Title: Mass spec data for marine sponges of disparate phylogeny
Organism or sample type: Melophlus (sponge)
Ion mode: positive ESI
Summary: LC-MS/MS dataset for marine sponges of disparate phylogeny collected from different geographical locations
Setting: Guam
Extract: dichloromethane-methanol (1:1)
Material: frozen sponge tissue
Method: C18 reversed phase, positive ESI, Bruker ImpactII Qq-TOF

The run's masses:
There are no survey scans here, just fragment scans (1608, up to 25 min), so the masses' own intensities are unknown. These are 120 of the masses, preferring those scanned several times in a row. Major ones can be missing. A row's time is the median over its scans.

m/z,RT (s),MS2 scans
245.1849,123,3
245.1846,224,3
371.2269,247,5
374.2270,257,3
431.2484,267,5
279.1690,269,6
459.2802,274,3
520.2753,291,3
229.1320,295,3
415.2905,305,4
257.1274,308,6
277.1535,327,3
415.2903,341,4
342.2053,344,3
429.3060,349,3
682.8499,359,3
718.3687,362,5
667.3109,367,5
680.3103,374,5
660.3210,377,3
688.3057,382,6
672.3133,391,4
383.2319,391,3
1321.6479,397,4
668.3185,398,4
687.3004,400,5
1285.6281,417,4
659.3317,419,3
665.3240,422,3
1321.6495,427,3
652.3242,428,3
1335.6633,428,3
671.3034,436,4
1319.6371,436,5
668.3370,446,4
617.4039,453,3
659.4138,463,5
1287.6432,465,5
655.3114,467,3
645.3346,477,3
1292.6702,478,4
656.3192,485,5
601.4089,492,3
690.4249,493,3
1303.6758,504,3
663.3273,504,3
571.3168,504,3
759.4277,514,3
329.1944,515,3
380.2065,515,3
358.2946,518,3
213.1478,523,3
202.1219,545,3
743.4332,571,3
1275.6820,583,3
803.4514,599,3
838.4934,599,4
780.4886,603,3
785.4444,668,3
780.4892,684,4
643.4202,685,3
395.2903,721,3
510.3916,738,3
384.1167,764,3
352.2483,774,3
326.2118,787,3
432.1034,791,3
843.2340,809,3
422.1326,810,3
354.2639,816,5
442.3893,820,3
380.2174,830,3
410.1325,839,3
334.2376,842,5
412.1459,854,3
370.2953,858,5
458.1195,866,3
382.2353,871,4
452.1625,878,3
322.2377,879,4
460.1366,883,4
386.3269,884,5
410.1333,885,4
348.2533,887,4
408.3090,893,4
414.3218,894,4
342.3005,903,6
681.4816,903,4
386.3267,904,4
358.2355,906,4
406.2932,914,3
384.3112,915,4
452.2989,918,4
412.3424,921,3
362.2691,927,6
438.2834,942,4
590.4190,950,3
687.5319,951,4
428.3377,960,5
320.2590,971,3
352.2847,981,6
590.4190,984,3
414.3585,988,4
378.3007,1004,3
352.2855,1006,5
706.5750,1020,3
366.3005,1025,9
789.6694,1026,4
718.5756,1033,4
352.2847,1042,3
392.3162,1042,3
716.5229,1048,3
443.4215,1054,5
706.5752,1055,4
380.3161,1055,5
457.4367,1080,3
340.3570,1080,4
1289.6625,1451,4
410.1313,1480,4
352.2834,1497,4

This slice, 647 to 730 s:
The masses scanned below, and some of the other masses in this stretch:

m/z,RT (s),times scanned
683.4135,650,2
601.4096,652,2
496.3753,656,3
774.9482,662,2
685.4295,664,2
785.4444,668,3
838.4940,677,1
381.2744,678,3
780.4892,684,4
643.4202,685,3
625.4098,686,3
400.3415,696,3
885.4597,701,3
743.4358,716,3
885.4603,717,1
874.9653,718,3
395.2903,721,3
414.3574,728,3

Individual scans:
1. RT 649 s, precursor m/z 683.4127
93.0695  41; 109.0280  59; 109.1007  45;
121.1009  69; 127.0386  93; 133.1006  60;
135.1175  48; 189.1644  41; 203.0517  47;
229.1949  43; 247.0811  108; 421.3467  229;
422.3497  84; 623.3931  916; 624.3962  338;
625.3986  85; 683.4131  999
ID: C38H60NaO9+; most likely C38H60O9 as [M+Na]+. No structure assigned. Estimated probability 0.80.
Fragment ions: 683.4131 C38H60NaO9+ (precursor) | 421.3467 C30H45O+ | 247.0811 C10H15O7+ | 229.1949 C17H25+ | 203.0517 C6H12NaO6+ | 189.1644 C14H21+ | 135.1175 C10H15+ | 133.1006 C10H13+ | 127.0386 C6H7O3+ | 121.1009 C9H13+ | 109.1007 C8H13+ | 109.0280 C6H5O2+ | 93.0695 C7H9+

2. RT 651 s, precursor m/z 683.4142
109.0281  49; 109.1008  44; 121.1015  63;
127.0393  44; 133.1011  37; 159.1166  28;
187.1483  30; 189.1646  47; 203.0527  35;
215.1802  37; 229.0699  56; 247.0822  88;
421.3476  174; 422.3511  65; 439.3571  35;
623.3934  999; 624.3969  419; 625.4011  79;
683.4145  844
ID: C38H60NaO9+; most likely C38H60O9 as [M+Na]+. No structure assigned. Estimated probability 0.81.
Fragment ions: 683.4145 C38H60NaO9+ (precursor) | 421.3476 C30H45O+ | 247.0822 C10H15O7+ | 229.0699 C10H13O6+ | 189.1646 C14H21+ | 127.0393 C6H7O3+ | 121.1015 C9H13+ | 109.1008 C8H13+ | 109.0281 C6H5O2+

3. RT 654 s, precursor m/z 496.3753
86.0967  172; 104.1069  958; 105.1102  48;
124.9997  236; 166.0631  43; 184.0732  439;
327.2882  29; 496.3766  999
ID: Probably LPC O-17:0, C25H54NO6P, as [M+H]+. Estimated probability 0.80.
Fragment ions: 496.3766 C25H55NO6P+ (precursor) | 184.0732 C5H15NO4P+ | 166.0631 C5H13NO3P+ | 124.9997 C2H6O4P+ | 104.1069 C5H14NO+ | 86.0967 C5H12N+

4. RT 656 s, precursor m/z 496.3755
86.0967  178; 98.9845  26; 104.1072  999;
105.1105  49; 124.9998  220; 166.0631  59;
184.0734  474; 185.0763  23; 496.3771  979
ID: Probably LPC O-17:0, C25H54NO6P, as [M+H]+. Estimated probability 0.79.
Fragment ions: 496.3771 C25H55NO6P+ (precursor) | 184.0734 C5H15NO4P+ | 166.0631 C5H13NO3P+ | 124.9998 C2H6O4P+ | 104.1072 C5H14NO+ | 86.0967 C5H12N+

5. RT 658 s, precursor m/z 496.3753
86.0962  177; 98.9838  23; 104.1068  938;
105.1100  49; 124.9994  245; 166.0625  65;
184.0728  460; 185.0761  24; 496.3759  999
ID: Probably LPC O-17:0, C25H54NO6P, as [M+H]+. Estimated probability 0.79.
Fragment ions: 496.3759 C25H55NO6P+ (precursor) | 184.0728 C5H15NO4P+ | 166.0625 C5H13NO3P+ | 124.9994 C2H6O4P+ | 104.1068 C5H14NO+ | 86.0962 C5H12N+

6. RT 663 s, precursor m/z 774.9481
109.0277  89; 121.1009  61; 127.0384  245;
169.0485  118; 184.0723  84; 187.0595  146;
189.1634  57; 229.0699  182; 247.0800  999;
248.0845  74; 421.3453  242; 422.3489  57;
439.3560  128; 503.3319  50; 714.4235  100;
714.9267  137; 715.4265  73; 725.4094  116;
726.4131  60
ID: Losses from the precursor: C2H4O2 to 714.9267. Fragments with one fitting formula: 121.1009 C9H13+. No confident formula. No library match.

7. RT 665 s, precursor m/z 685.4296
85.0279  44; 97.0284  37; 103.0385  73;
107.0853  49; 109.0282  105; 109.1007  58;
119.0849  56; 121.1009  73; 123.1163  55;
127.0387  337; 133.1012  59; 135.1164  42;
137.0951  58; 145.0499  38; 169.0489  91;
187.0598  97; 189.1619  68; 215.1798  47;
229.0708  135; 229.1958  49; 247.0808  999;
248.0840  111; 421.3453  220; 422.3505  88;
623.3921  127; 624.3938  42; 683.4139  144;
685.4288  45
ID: C40H61O9+; most likely C40H60O9 as [M+H]+. No structure assigned. Estimated probability 0.78.
Fragment ions: 685.4288 C40H61O9+ (precursor) | 623.3921 C38H55O7+ (C2H6O2 lost) | 421.3453 C30H45O+ | 247.0808 C10H15O7+ | 229.1958 C17H25+ | 229.0708 C10H13O6+ | 215.1798 C16H23+ | 189.1619 C14H21+ | 187.0598 C8H11O5+ | 169.0489 C8H9O4+ | 137.0951 C9H13O+ | 135.1164 C10H15+ | 133.1012 C10H13+ | 127.0387 C6H7O3+ | 123.1163 C9H15+ | 121.1009 C9H13+ | 119.0849 C9H11+ | 109.1007 C8H13+ | 109.0282 C6H5O2+ | 107.0853 C8H11+ | 103.0385 C4H7O3+ | 85.0279 C4H5O2+

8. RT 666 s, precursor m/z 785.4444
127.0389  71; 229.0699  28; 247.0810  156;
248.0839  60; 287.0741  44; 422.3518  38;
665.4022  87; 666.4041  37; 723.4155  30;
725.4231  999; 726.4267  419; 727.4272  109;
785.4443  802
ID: C42H66NaO12+; most likely C42H66O12 as [M+Na]+. No structure assigned. Estimated probability 0.99. Class: Prenol lipids.
Fragment ions: 785.4443 C42H66NaO12+ (precursor) | 247.0810 C10H15O7+ | 127.0389 C6H7O3+

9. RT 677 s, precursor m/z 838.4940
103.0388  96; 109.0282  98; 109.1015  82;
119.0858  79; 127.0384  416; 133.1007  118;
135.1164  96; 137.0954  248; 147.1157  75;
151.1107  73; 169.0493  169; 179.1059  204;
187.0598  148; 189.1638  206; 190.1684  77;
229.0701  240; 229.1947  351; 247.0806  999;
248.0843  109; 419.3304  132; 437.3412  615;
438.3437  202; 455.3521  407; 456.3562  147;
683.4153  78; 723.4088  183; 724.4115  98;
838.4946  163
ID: C44H72NO14+; most likely C44H68O14 as [M+NH4]+. No structure assigned. Estimated probability 0.99. Class: Prenol lipids.
Fragment ions: 838.4946 C44H72NO14+ (precursor) | 723.4088 C42H59O10+ | 683.4153 C33H63O14+ | 455.3521 C30H47O3+ | 437.3412 C30H45O2+ | 419.3304 C30H43O+ | 247.0806 C10H15O7+ | 229.1947 C17H25+ | 229.0701 C10H13O6+ | 189.1638 C14H21+ | 187.0598 C8H11O5+ | 179.1059 C11H15O2+ | 169.0493 C8H9O4+ | 151.1107 C10H15O+ | 147.1157 C11H15+ | 137.0954 C9H13O+ | 135.1164 C10H15+ | 133.1007 C10H13+ | 127.0384 C6H7O3+ | 119.0858 C9H11+ | 109.1015 C8H13+ | 109.0282 C6H5O2+ | 103.0388 C4H7O3+

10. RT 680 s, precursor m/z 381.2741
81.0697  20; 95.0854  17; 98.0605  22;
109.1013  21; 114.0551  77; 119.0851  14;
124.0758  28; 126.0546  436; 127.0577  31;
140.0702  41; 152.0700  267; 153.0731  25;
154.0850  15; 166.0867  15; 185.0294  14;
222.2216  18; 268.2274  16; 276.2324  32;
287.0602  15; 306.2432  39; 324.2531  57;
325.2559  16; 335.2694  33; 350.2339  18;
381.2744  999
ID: C21H37N2O4+; most likely C21H36N2O4 as [M+H]+. No structure assigned. Estimated probability 0.75.
Fragment ions: 381.2744 C21H37N2O4+ (precursor) | 350.2339 C20H32NO4+ (CH5N lost) | 335.2694 C20H35N2O2+ (CH2O2 lost) | 324.2531 C19H34NO3+ (C2H3NO lost) | 306.2432 C19H32NO2+ (C2H5NO2 lost) | 276.2324 C18H30NO+ | 222.2216 C15H28N+ | 152.0700 C8H10NO2+ | 140.0702 C7H10NO2+ | 126.0546 C6H8NO2+ | 124.0758 C7H10NO+ | 114.0551 C5H8NO2+ | 109.1013 C8H13+ | 98.0605 C5H8NO+ | 81.0697 C6H9+

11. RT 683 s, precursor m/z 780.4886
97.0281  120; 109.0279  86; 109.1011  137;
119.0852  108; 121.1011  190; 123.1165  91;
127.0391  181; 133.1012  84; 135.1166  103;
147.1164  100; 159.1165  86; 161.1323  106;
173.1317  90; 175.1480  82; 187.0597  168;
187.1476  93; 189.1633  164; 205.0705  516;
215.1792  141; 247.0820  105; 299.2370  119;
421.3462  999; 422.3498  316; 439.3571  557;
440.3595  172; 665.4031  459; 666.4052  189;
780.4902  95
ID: C42H70NO12+; most likely C42H66O12 as [M+NH4]+. No structure assigned. Estimated probability 0.95. Class: Prenol lipids.
Fragment ions: 780.4902 C42H70NO12+ (precursor) | 665.4031 C40H57O8+ | 439.3571 C30H47O2+ | 421.3462 C30H45O+ | 299.2370 C21H31O+ | 247.0820 C10H15O7+ | 215.1792 C16H23+ | 205.0705 C8H13O6+ | 189.1633 C14H21+ | 187.1476 C14H19+ | 187.0597 C8H11O5+ | 175.1480 C13H19+ | 173.1317 C13H17+ | 161.1323 C12H17+ | 159.1165 C12H15+ | 147.1164 C11H15+ | 135.1166 C10H15+ | 133.1012 C10H13+ | 127.0391 C6H7O3+ | 123.1165 C9H15+ | 121.1011 C9H13+ | 119.0852 C9H11+ | 109.1011 C8H13+ | 109.0279 C6H5O2+ | 97.0281 C5H5O2+

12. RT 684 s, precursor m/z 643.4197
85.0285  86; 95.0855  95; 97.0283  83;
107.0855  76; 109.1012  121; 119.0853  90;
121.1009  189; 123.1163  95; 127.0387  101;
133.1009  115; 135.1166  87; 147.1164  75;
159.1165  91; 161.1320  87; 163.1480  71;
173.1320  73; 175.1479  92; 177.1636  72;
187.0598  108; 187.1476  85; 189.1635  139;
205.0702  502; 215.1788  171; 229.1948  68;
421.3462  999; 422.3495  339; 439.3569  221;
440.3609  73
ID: Composition C38H59O8+; not identified further. Estimated probability 0.99.
Fragment ions: 439.3569 C30H47O2+ | 421.3462 C30H45O+ | 229.1948 C17H25+ | 215.1788 C16H23+ | 205.0702 C8H13O6+ | 189.1635 C14H21+ | 187.1476 C14H19+ | 187.0598 C8H11O5+ | 177.1636 C13H21+ | 175.1479 C13H19+ | 173.1320 C13H17+ | 163.1480 C12H19+ | 161.1320 C12H17+ | 159.1165 C12H15+ | 147.1164 C11H15+ | 135.1166 C10H15+ | 133.1009 C10H13+ | 127.0387 C6H7O3+ | 123.1163 C9H15+ | 121.1009 C9H13+ | 119.0853 C9H11+ | 109.1012 C8H13+ | 107.0855 C8H11+ | 97.0283 C5H5O2+ | 95.0855 C7H11+ | 85.0285 C4H5O2+

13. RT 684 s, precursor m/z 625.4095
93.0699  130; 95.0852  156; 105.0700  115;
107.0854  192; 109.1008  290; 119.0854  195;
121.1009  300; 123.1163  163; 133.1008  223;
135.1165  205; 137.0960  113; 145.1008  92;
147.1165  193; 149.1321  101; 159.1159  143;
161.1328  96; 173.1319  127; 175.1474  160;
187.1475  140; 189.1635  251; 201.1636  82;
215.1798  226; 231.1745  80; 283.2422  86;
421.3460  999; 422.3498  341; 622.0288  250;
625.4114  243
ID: Best ion formula, uncertain: C38H57O7+. Estimated probability 0.78.
Fragment ions: 625.4114 C38H57O7+ (precursor) | 421.3460 C30H45O+ | 283.2422 C21H31+ | 231.1745 C16H23O+ | 215.1798 C16H23+ | 201.1636 C15H21+ | 189.1635 C14H21+ | 187.1475 C14H19+ | 175.1474 C13H19+ | 173.1319 C13H17+ | 161.1328 C12H17+ | 159.1159 C12H15+ | 149.1321 C11H17+ | 147.1165 C11H15+ | 145.1008 C11H13+ | 137.0960 C9H13O+ | 135.1165 C10H15+ | 133.1008 C10H13+ | 123.1163 C9H15+ | 121.1009 C9H13+ | 119.0854 C9H11+ | 109.1008 C8H13+ | 107.0854 C8H11+ | 105.0700 C8H9+ | 95.0852 C7H11+ | 93.0699 C7H9+

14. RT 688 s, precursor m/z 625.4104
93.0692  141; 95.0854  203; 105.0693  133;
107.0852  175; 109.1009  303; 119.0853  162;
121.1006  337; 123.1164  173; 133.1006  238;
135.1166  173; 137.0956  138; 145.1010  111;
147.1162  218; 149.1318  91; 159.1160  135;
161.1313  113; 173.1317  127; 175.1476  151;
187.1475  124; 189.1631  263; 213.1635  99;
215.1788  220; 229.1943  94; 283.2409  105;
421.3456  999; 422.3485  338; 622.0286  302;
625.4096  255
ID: Best ion formula, uncertain: C38H57O7+. Estimated probability 0.78.
Fragment ions: 625.4096 C38H57O7+ (precursor) | 421.3456 C30H45O+ | 283.2409 C21H31+ | 229.1943 C17H25+ | 215.1788 C16H23+ | 213.1635 C16H21+ | 189.1631 C14H21+ | 187.1475 C14H19+ | 175.1476 C13H19+ | 173.1317 C13H17+ | 161.1313 C12H17+ | 159.1160 C12H15+ | 149.1318 C11H17+ | 147.1162 C11H15+ | 145.1010 C11H13+ | 137.0956 C9H13O+ | 135.1166 C10H15+ | 133.1006 C10H13+ | 123.1164 C9H15+ | 121.1006 C9H13+ | 119.0853 C9H11+ | 109.1009 C8H13+ | 107.0852 C8H11+ | 105.0693 C8H9+ | 95.0854 C7H11+ | 93.0692 C7H9+

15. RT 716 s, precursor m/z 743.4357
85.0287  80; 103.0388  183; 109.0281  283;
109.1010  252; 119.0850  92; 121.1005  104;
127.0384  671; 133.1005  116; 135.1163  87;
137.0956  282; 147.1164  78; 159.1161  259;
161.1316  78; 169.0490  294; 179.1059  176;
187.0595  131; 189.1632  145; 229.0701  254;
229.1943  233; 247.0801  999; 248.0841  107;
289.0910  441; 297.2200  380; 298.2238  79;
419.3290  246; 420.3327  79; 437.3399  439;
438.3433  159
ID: Composition C42H63O11+; not identified further. Estimated probability 0.93.
Fragment ions: 437.3399 C30H45O2+ | 419.3290 C30H43O+ | 297.2200 C21H29O+ | 289.0910 C12H17O8+ | 247.0801 C10H15O7+ | 229.1943 C17H25+ | 229.0701 C10H13O6+ | 189.1632 C14H21+ | 187.0595 C8H11O5+ | 179.1059 C11H15O2+ | 169.0490 C8H9O4+ | 161.1316 C12H17+ | 159.1161 C12H15+ | 147.1164 C11H15+ | 137.0956 C9H13O+ | 135.1163 C10H15+ | 133.1005 C10H13+ | 127.0384 C6H7O3+ | 121.1005 C9H13+ | 119.0850 C9H11+ | 109.1010 C8H13+ | 109.0281 C6H5O2+ | 103.0388 C4H7O3+ | 85.0287 C4H5O2+

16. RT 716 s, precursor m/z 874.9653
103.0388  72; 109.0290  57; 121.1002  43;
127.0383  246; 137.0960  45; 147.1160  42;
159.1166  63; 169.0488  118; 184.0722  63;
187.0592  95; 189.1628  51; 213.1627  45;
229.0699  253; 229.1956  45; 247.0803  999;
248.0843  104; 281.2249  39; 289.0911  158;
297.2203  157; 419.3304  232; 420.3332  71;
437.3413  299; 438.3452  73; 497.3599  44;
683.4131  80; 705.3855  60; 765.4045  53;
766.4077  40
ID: Fragments with one fitting formula: 159.1166 C12H15+, 109.0290 C6H5O2+, 103.0388 C4H7O3+. No confident formula. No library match.

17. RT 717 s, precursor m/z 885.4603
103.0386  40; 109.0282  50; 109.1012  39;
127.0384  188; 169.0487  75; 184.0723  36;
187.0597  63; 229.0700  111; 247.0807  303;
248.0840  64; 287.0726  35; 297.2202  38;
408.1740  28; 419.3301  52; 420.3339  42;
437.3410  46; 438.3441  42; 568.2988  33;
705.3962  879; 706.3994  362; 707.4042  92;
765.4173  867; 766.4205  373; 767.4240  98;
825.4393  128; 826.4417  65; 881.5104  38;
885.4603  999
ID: C46H70NaO15+; most likely C46H70O15 as [M+Na]+. No structure assigned. Estimated probability 0.97.
Fragment ions: 885.4603 C46H70NaO15+ (precursor) | 705.3962 C40H58NaO9+ | 247.0807 C10H15O7+ | 229.0700 C10H13O6+ | 187.0597 C8H11O5+ | 169.0487 C8H9O4+ | 127.0384 C6H7O3+ | 109.1012 C8H13+ | 109.0282 C6H5O2+ | 103.0386 C4H7O3+

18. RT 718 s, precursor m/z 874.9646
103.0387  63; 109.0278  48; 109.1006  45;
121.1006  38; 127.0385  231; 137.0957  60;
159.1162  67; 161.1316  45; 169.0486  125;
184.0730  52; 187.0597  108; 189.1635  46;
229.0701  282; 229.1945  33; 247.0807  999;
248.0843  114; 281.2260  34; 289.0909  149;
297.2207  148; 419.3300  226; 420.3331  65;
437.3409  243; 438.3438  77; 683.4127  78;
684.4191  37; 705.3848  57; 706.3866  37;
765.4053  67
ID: Fragments with one fitting formula: 159.1162 C12H15+, 103.0387 C4H7O3+. No confident formula. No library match.

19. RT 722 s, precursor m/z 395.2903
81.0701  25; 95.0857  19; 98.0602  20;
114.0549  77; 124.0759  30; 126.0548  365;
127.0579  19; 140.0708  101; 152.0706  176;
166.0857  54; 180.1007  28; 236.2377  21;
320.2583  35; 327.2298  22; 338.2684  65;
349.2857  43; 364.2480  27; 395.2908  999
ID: Composition C22H39N2O4+; not identified further. Estimated probability 1.00.
Fragment ions: 395.2908 C22H39N2O4+ (precursor) | 364.2480 C21H34NO4+ (CH5N lost) | 349.2857 C21H37N2O2+ (CH2O2 lost) | 338.2684 C20H36NO3+ (C2H3NO lost) | 320.2583 C20H34NO2+ (C2H5NO2 lost) | 236.2377 C16H30N+ | 180.1007 C10H14NO2+ | 166.0857 C9H12NO2+ | 152.0706 C8H10NO2+ | 140.0708 C7H10NO2+ | 126.0548 C6H8NO2+ | 124.0759 C7H10NO+ | 114.0549 C5H8NO2+ | 98.0602 C5H8NO+ | 95.0857 C7H11+ | 81.0701 C6H9+

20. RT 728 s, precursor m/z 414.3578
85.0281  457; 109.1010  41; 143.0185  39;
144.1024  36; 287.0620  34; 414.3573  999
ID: Composition C24H48NO4+; not identified further. Estimated probability 0.98. Class: Fatty Acyls.
Fragment ions: 414.3573 C24H48NO4+ (precursor) | 144.1024 C7H14NO2+ | 109.1010 C8H13+ | 85.0281 C4H5O2+

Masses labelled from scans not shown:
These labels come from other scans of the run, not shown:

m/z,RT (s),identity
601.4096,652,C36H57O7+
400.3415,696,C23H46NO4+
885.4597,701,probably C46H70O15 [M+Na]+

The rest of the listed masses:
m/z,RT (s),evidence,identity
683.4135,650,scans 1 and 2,probably C38H60O9 [M+Na]+
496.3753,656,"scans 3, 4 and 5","likely LPC O-17:0, C25H54NO6P [M+H]+"
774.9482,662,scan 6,not assigned
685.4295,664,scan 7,probably C40H60O9 [M+H]+
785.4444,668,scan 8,probably C42H66O12 [M+Na]+
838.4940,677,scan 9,probably C44H68O14 [M+NH4]+
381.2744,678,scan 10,probably C21H36N2O4 [M+H]+
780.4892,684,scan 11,probably C42H66O12 [M+NH4]+
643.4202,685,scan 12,C38H59O8+
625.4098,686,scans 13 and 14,tentatively C38H57O7+
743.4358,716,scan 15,C42H63O11+
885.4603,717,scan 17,probably C46H70O15 [M+Na]+
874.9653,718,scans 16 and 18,not assigned
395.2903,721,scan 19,C22H39N2O4+
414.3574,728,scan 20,C24H48NO4+